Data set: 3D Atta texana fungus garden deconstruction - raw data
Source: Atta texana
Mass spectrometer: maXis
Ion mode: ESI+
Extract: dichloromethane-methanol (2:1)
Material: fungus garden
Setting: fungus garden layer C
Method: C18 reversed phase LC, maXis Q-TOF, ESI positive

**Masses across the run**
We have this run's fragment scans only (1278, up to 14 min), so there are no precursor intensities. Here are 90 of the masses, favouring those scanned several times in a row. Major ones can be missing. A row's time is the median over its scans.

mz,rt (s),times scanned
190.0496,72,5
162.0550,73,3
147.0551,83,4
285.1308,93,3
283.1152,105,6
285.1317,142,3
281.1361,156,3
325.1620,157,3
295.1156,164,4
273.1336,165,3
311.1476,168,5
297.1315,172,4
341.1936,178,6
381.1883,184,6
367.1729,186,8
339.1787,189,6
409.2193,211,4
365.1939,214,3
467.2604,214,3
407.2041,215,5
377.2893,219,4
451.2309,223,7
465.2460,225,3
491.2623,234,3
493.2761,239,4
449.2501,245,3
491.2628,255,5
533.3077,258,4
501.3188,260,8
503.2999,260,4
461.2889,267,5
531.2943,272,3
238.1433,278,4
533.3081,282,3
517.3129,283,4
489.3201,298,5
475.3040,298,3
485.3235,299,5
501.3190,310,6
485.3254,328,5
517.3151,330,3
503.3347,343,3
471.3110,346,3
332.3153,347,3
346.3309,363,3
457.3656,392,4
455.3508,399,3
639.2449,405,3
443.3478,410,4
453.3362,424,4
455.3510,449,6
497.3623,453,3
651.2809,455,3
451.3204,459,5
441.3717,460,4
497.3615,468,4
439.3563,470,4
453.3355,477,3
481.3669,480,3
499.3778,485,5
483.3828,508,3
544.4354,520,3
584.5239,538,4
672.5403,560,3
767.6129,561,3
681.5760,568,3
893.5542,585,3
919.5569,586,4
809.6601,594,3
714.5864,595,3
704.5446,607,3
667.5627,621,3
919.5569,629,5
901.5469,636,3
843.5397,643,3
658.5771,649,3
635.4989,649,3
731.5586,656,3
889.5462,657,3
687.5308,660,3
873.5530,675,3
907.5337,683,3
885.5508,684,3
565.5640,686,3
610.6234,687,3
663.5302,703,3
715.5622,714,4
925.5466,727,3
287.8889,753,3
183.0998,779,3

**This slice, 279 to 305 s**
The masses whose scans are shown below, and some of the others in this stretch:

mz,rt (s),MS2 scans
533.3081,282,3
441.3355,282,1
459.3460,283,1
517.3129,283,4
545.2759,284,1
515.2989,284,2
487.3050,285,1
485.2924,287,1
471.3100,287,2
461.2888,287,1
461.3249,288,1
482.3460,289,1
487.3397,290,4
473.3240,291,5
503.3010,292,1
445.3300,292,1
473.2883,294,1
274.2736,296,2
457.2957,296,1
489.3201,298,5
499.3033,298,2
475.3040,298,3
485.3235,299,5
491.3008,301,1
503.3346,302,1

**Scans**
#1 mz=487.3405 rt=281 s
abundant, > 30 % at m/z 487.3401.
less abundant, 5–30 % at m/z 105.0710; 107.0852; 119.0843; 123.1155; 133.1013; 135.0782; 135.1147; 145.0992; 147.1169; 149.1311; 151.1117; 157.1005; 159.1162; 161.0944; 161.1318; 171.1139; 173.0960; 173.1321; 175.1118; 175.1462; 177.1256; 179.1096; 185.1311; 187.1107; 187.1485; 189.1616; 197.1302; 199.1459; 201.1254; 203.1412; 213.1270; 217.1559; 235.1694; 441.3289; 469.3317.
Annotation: The ion is C30H47O5+.

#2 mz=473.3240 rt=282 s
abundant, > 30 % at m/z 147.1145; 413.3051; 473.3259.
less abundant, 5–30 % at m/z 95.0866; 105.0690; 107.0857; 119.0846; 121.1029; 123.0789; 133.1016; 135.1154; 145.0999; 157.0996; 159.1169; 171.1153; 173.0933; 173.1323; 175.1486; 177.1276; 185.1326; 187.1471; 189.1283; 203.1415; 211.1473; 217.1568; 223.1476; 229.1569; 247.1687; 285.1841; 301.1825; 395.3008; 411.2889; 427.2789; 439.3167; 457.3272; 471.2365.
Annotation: Best ion formula, uncertain: C29H45O5+. (p = 0.57).
Chance of each structure for C29H44O5 [M+H]+: Hecogenin acetate, CC(=O)OC1CCC2(C)C(CCC3C2CC(=O)C2(C)C3CC3OC4(CCC(C)CO4)C(C)C32)C1 (0.13); CC(=O)OC1CCC2(C)C(CCC3C2CCC2(C)C3CC3OC4(CC(C)CO4)C(=O)C(C)C32)C1 (0.07); other (0.80)
Fragment ions: 105.0690 = C8H9+; 107.0857 = C8H11+; 119.0846 = C9H11+; 159.1169 = C12H15+; 173.1323 = C13H17+; 175.1486 = C13H19+; 177.1276 = C12H17O+; 185.1326 = C14H17+; 187.1471 = C14H19+; 211.1473 = C16H19+; 223.1476 = C17H19+; 247.1687 = C16H23O2+; 285.1841 = C19H25O2+; 411.2889 = C27H39O3+ (loss of C2H6O2); 413.3051 = C27H41O3+ (loss of C2H4O2); 473.3259 = C29H45O5+ (precursor)

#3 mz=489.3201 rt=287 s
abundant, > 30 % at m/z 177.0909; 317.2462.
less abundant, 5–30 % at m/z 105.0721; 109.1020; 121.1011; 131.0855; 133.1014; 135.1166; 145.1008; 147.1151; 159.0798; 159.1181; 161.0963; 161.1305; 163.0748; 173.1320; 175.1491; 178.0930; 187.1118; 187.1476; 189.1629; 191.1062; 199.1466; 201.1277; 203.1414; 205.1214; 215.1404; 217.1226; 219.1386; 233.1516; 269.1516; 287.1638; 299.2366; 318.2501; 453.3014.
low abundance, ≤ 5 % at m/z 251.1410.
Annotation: Best ion formula, uncertain: C29H45O6+. This scan alone may not settle the call. (p = 0.82).
Fragment ions: 109.1020 = C8H13+; 131.0855 = C10H11+; 159.0798 = C11H11O+; 161.0963 = C11H13O+; 163.0748 = C10H11O2+; 173.1320 = C13H17+; 177.0909 = C11H13O2+; 187.1118 = C13H15O+; 187.1476 = C14H19+; 189.1629 = C14H21+; 191.1062 = C12H15O2+; 201.1277 = C14H17O+; 205.1214 = C13H17O2+; 217.1226 = C14H17O2+; 219.1386 = C14H19O2+; 287.1638 = C18H23O3+; 299.2366 = C21H31O+; 317.2462 = C21H33O2+; 453.3014 = C29H41O4+ (loss of 2 H2O)

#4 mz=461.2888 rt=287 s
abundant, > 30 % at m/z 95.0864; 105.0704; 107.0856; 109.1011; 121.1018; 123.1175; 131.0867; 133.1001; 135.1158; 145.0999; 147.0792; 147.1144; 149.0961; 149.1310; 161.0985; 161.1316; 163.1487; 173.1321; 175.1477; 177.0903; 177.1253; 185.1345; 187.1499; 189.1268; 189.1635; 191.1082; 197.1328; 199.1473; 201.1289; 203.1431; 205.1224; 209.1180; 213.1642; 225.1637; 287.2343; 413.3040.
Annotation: Best ion formula, uncertain: C27H41O6+. (p = 0.57).
Fragment ions: 95.0864 = C7H11+; 105.0704 = C8H9+; 107.0856 = C8H11+; 109.1011 = C8H13+; 123.1175 = C9H15+; 149.0961 = C10H13O+; 161.1316 = C12H17+; 163.1487 = C12H19+; 173.1321 = C13H17+; 175.1477 = C13H19+; 177.0903 = C11H13O2+; 189.1268 = C13H17O+; 189.1635 = C14H21+; 197.1328 = C15H17+; 199.1473 = C15H19+; 203.1431 = C14H19O+; 205.1224 = C13H17O2+; 209.1180 = C12H17O3+; 213.1642 = C16H21+; 225.1637 = C17H21+

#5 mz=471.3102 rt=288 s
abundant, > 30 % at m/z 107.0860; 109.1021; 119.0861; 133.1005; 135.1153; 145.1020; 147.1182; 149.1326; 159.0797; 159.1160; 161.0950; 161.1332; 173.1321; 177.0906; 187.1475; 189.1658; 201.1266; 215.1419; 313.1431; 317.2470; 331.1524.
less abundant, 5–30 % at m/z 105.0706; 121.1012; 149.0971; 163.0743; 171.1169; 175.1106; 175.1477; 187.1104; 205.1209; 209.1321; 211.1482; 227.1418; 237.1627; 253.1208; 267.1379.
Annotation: Best ion formula, uncertain: C29H43O5+. (p = 0.82).
Fragment ions: 105.0706 = C8H9+; 107.0860 = C8H11+; 109.1021 = C8H13+; 119.0861 = C9H11+; 149.1326 = C11H17+; 159.0797 = C11H11O+; 159.1160 = C12H15+; 161.0950 = C11H13O+; 161.1332 = C12H17+; 163.0743 = C10H11O2+; 171.1169 = C13H15+; 173.1321 = C13H17+; 175.1477 = C13H19+; 177.0906 = C11H13O2+; 187.1475 = C14H19+; 201.1266 = C14H17O+; 209.1321 = C16H17+; 211.1482 = C16H19+; 215.1419 = C15H19O+; 227.1418 = C16H19O+; 237.1627 = C18H21+; 253.1208 = C17H17O2+; 267.1379 = C18H19O2+; 313.1431 = C19H21O4+; 317.2470 = C21H33O2+; 331.1524 = C19H23O5+

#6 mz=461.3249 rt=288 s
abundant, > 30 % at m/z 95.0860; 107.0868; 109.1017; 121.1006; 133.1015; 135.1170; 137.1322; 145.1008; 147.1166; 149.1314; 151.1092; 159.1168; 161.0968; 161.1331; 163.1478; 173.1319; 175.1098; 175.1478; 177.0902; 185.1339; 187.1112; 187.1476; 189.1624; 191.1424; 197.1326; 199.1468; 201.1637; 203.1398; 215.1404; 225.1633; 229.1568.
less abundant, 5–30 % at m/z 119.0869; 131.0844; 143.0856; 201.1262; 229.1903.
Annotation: Best ion formula, uncertain: C28H45O5+. This scan alone may not settle the call. (p = 0.82).
Fragment ions: 95.0860 = C7H11+; 109.1017 = C8H13+; 131.0844 = C10H11+; 137.1322 = C10H17+; 143.0856 = C11H11+; 149.1314 = C11H17+; 159.1168 = C12H15+; 161.0968 = C11H13O+; 161.1331 = C12H17+; 163.1478 = C12H19+; 173.1319 = C13H17+; 175.1478 = C13H19+; 177.0902 = C11H13O2+; 187.1112 = C13H15O+; 187.1476 = C14H19+; 191.1424 = C13H19O+; 197.1326 = C15H17+; 201.1262 = C14H17O+; 201.1637 = C15H21+; 225.1633 = C17H21+

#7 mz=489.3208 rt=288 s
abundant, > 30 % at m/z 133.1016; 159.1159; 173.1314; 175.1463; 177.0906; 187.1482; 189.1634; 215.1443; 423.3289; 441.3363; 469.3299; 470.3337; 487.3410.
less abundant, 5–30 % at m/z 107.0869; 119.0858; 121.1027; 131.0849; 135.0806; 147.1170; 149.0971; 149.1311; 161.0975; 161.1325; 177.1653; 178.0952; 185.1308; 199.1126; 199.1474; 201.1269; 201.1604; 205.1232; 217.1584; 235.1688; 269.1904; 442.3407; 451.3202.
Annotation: Best ion formula, uncertain: C29H45O6+.

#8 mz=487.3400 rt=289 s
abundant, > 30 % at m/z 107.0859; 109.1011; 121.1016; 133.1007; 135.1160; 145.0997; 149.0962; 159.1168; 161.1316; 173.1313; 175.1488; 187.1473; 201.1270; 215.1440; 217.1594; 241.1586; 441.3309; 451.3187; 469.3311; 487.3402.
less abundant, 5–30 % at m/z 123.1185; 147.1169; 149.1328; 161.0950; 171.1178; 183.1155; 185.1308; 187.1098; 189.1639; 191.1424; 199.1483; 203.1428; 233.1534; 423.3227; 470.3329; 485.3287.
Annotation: Likely formula C30H46O5 ([M+H]+, ion C30H47O5+). (p = 0.83).
Fragment ions: 107.0859 = C8H11+; 109.1011 = C8H13+; 149.0962 = C10H13O+; 149.1328 = C11H17+; 159.1168 = C12H15+; 161.0950 = C11H13O+; 161.1316 = C12H17+; 175.1488 = C13H19+; 187.1473 = C14H19+; 189.1639 = C14H21+; 191.1424 = C13H19O+; 199.1483 = C15H19+; 201.1270 = C14H17O+; 203.1428 = C14H19O+; 217.1594 = C15H21O+; 233.1534 = C15H21O2+; 241.1586 = C17H21O+; 451.3187 = C30H43O3+ (loss of 2 H2O); 469.3311 = C30H45O4+ (loss of H2O); 487.3402 = C30H47O5+ (precursor)

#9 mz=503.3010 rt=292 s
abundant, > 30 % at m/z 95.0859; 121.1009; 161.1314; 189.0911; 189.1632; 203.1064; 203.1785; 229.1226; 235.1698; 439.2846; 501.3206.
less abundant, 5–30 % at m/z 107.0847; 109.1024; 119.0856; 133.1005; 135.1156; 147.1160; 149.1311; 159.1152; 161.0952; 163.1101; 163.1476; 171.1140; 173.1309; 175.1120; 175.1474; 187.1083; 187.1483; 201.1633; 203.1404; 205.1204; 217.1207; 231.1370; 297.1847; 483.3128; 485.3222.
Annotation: Best ion formula, uncertain: C29H43O7+. This scan alone may not settle the call. (p = 0.84).
Fragment ions: 95.0859 = C7H11+; 107.0847 = C8H11+; 119.0856 = C9H11+; 161.0952 = C11H13O+; 161.1314 = C12H17+; 163.1476 = C12H19+; 175.1120 = C12H15O+; 175.1474 = C13H19+; 187.1483 = C14H19+; 189.0911 = C12H13O2+; 189.1632 = C14H21+; 201.1633 = C15H21+; 203.1064 = C13H15O2+; 203.1785 = C15H23+; 229.1226 = C15H17O2+; 231.1370 = C15H19O2+; 235.1698 = C15H23O2+; 297.1847 = C20H25O2+; 439.2846 = C28H39O4+ (loss of CH2O2 + H2O)

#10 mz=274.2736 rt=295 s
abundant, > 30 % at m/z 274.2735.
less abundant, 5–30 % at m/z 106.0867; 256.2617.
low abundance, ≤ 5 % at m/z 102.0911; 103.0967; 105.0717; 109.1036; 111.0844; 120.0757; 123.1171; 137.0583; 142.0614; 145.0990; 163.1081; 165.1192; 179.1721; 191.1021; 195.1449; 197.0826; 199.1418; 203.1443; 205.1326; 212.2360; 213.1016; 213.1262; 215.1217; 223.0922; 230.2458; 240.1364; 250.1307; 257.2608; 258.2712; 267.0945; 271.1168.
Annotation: The ion is C16H36NO2+. This scan alone may not settle the call.

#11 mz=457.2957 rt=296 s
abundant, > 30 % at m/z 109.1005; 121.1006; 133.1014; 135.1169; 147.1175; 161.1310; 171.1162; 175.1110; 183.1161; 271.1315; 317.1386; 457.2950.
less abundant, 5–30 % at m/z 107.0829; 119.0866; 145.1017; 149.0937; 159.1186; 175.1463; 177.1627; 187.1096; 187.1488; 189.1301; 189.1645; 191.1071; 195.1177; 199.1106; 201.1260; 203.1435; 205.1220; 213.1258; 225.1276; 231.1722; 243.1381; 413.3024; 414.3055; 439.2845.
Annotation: Best ion formula, uncertain: C28H41O5+. (p = 0.85).
Fragment ions: 109.1005 = C8H13+; 171.1162 = C13H15+; 175.1110 = C12H15O+; 177.1627 = C13H21+; 183.1161 = C14H15+; 187.1488 = C14H19+; 189.1645 = C14H21+; 191.1071 = C12H15O2+; 195.1177 = C15H15+; 199.1106 = C14H15O+; 203.1435 = C14H19O+; 205.1220 = C13H17O2+; 225.1276 = C16H17O+; 243.1381 = C16H19O2+; 271.1315 = C17H19O3+; 317.1386 = C18H21O5+; 439.2845 = C28H39O4+ (loss of H2O); 457.2950 = C28H41O5+ (precursor)

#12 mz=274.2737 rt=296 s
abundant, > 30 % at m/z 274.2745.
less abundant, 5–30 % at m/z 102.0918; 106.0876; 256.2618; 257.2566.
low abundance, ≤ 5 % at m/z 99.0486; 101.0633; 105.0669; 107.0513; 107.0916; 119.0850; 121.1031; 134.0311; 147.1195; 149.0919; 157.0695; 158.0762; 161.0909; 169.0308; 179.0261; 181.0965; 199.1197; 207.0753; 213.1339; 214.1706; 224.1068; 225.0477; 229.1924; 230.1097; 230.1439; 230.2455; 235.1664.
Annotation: Best ion formula, uncertain: C16H36NO2+.

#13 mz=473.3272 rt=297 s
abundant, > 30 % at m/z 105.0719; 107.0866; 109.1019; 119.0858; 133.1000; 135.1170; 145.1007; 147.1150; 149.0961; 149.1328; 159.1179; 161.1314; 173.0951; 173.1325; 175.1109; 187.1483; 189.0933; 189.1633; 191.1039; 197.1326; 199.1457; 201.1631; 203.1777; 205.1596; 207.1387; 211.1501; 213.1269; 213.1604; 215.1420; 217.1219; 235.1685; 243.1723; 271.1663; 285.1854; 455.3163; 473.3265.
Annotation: Best ion formula, uncertain: C29H45O5+. (p = 0.81).
Fragment ions: 109.1019 = C8H13+; 119.0858 = C9H11+; 149.0961 = C10H13O+; 149.1328 = C11H17+; 161.1314 = C12H17+; 173.0951 = C12H13O+; 173.1325 = C13H17+; 175.1109 = C12H15O+; 187.1483 = C14H19+; 189.1633 = C14H21+; 197.1326 = C15H17+; 201.1631 = C15H21+; 205.1596 = C14H21O+; 207.1387 = C13H19O2+; 213.1269 = C15H17O+; 215.1420 = C15H19O+; 217.1219 = C14H17O2+; 235.1685 = C15H23O2+; 285.1854 = C19H25O2+; 455.3163 = C29H43O4+ (loss of H2O); 473.3265 = C29H45O5+ (precursor)

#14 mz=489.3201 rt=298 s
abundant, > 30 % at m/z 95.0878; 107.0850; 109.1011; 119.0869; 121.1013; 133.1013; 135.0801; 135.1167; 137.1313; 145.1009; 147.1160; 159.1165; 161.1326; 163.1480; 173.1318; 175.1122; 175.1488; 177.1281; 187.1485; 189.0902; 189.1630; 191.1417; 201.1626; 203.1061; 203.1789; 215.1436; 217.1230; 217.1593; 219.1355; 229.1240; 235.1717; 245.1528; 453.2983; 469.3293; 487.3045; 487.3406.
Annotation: Likely formula C29H44O6 ([M+H]+, ion C29H45O6+). (p = 0.74).
Chance of each structure for C29H44O6 [M+H]+: CC1(C)CCC2(C(=O)O)CCC3=C(CCC4C3(C)CCC3C4(C)CC(O)C(O)C3(C)C(=O)O)C2C1 (0.10); antcin K, C=C(CCC(C)C1CCC2C3=C(C(=O)CC21C)C1(C)CCC(O)C(C)(O)C1CC3O)C(C)C(=O)O (0.06); other (0.84)
Fragment ions: 107.0850 = C8H11+; 109.1011 = C8H13+; 135.0801 = C9H11O+; 159.1165 = C12H15+; 161.1326 = C12H17+; 163.1480 = C12H19+; 173.1318 = C13H17+; 175.1122 = C12H15O+; 175.1488 = C13H19+; 177.1281 = C12H17O+; 187.1485 = C14H19+; 189.0902 = C12H13O2+; 189.1630 = C14H21+; 201.1626 = C15H21+; 203.1061 = C13H15O2+; 203.1789 = C15H23+; 215.1436 = C15H19O+; 217.1230 = C14H17O2+; 217.1593 = C15H21O+; 245.1528 = C16H21O2+; 453.2983 = C29H41O4+ (loss of 2 H2O)

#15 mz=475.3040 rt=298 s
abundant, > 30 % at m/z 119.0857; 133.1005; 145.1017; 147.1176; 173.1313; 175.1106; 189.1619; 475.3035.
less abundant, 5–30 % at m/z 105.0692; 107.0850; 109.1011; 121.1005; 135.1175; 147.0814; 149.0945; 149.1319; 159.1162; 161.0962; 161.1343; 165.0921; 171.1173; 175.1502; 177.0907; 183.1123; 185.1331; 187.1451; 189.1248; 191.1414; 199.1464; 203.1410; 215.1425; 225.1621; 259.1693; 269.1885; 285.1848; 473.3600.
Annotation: Best ion formula, uncertain: C28H43O6+. (p = 0.81).
Fragment ions: 105.0692 = C8H9+; 107.0850 = C8H11+; 109.1011 = C8H13+; 119.0857 = C9H11+; 149.1319 = C11H17+; 159.1162 = C12H15+; 161.0962 = C11H13O+; 171.1173 = C13H15+; 175.1106 = C12H15O+; 177.0907 = C11H13O2+; 185.1331 = C14H17+; 215.1425 = C15H19O+; 259.1693 = C17H23O2+; 269.1885 = C19H25O+; 285.1848 = C19H25O2+; 475.3035 = C28H43O6+ (precursor)

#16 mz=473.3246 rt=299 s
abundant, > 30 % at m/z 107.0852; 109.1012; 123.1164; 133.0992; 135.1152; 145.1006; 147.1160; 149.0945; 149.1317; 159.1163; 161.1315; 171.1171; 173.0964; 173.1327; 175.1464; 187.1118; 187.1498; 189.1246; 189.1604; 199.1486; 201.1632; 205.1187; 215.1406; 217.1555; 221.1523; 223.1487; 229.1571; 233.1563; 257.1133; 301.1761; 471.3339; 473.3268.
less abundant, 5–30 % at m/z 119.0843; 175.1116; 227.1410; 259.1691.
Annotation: Best ion formula, uncertain: C29H45O5+. (p = 0.81).
Fragment ions: 107.0852 = C8H11+; 109.1012 = C8H13+; 123.1164 = C9H15+; 149.1317 = C11H17+; 159.1163 = C12H15+; 161.1315 = C12H17+; 171.1171 = C13H15+; 173.0964 = C12H13O+; 173.1327 = C13H17+; 175.1116 = C12H15O+; 187.1118 = C13H15O+; 199.1486 = C15H19+; 201.1632 = C15H21+; 221.1523 = C14H21O2+; 223.1487 = C17H19+; 259.1691 = C17H23O2+; 473.3268 = C29H45O5+ (precursor)

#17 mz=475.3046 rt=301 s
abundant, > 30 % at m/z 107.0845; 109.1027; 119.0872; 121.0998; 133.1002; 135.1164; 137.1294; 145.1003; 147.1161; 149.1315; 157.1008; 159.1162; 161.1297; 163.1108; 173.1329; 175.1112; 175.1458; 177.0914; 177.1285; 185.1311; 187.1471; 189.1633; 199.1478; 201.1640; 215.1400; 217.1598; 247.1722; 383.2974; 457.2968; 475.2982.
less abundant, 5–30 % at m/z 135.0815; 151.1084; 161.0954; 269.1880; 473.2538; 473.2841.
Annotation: Small ions: 173.1329 C13H17+, 159.1162 C12H15+, 157.1008 C12H13+. Formula: undetermined. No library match.

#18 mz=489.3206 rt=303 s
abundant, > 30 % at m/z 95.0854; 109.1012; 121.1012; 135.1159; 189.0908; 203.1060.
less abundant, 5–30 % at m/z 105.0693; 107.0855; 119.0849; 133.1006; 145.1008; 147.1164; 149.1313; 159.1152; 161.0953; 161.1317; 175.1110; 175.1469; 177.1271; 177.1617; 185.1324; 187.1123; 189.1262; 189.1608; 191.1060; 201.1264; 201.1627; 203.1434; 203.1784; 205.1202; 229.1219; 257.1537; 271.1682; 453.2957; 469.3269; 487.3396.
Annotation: Likely formula C29H44O6 ([M+H]+, ion C29H45O6+). (p = 0.77).
Chance of each structure for C29H44O6 [M+H]+: CC1(C)CCC2(C(=O)O)CCC3=C(CCC4C3(C)CCC3C4(C)CC(O)C(O)C3(C)C(=O)O)C2C1 (0.10); antcin K, C=C(CCC(C)C1CCC2C3=C(C(=O)CC21C)C1(C)CCC(O)C(C)(O)C1CC3O)C(C)C(=O)O (0.06); other (0.84)
Fragment ions: 95.0854 = C7H11+; 105.0693 = C8H9+; 107.0855 = C8H11+; 109.1012 = C8H13+; 119.0849 = C9H11+; 149.1313 = C11H17+; 161.0953 = C11H13O+; 161.1317 = C12H17+; 175.1110 = C12H15O+; 177.1271 = C12H17O+; 185.1324 = C14H17+; 187.1123 = C13H15O+; 189.0908 = C12H13O2+; 191.1060 = C12H15O2+; 201.1264 = C14H17O+; 201.1627 = C15H21+; 203.1060 = C13H15O2+; 203.1434 = C14H19O+; 203.1784 = C15H23+; 229.1219 = C15H17O2+; 257.1537 = C17H21O2+; 271.1682 = C18H23O2+

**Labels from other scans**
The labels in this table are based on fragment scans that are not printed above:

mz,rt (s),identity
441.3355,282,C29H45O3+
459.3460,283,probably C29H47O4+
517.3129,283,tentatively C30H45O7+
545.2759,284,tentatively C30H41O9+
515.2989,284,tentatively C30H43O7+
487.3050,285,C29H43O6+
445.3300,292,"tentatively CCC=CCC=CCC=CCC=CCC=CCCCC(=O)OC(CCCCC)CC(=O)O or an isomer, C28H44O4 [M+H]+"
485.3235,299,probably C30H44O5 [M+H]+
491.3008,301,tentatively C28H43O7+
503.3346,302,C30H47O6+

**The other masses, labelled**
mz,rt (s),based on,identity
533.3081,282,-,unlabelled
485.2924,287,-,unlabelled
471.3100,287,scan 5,tentatively C29H43O5+
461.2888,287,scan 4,tentatively C27H41O6+
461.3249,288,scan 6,tentatively C28H45O5+
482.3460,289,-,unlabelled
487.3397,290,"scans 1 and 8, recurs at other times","probably C30H46O5 [M+H]+ (perhaps background, or a peak's tail)"
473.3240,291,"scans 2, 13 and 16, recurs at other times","tentatively C29H45O5+ (perhaps background, or a peak's tail)"
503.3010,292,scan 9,tentatively C29H43O7+
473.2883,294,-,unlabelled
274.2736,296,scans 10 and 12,probably C16H36NO2+
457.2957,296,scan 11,tentatively C28H41O5+
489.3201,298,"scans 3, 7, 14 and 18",probably C29H44O6 [M+H]+
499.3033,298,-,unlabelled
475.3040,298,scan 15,tentatively C28H43O6+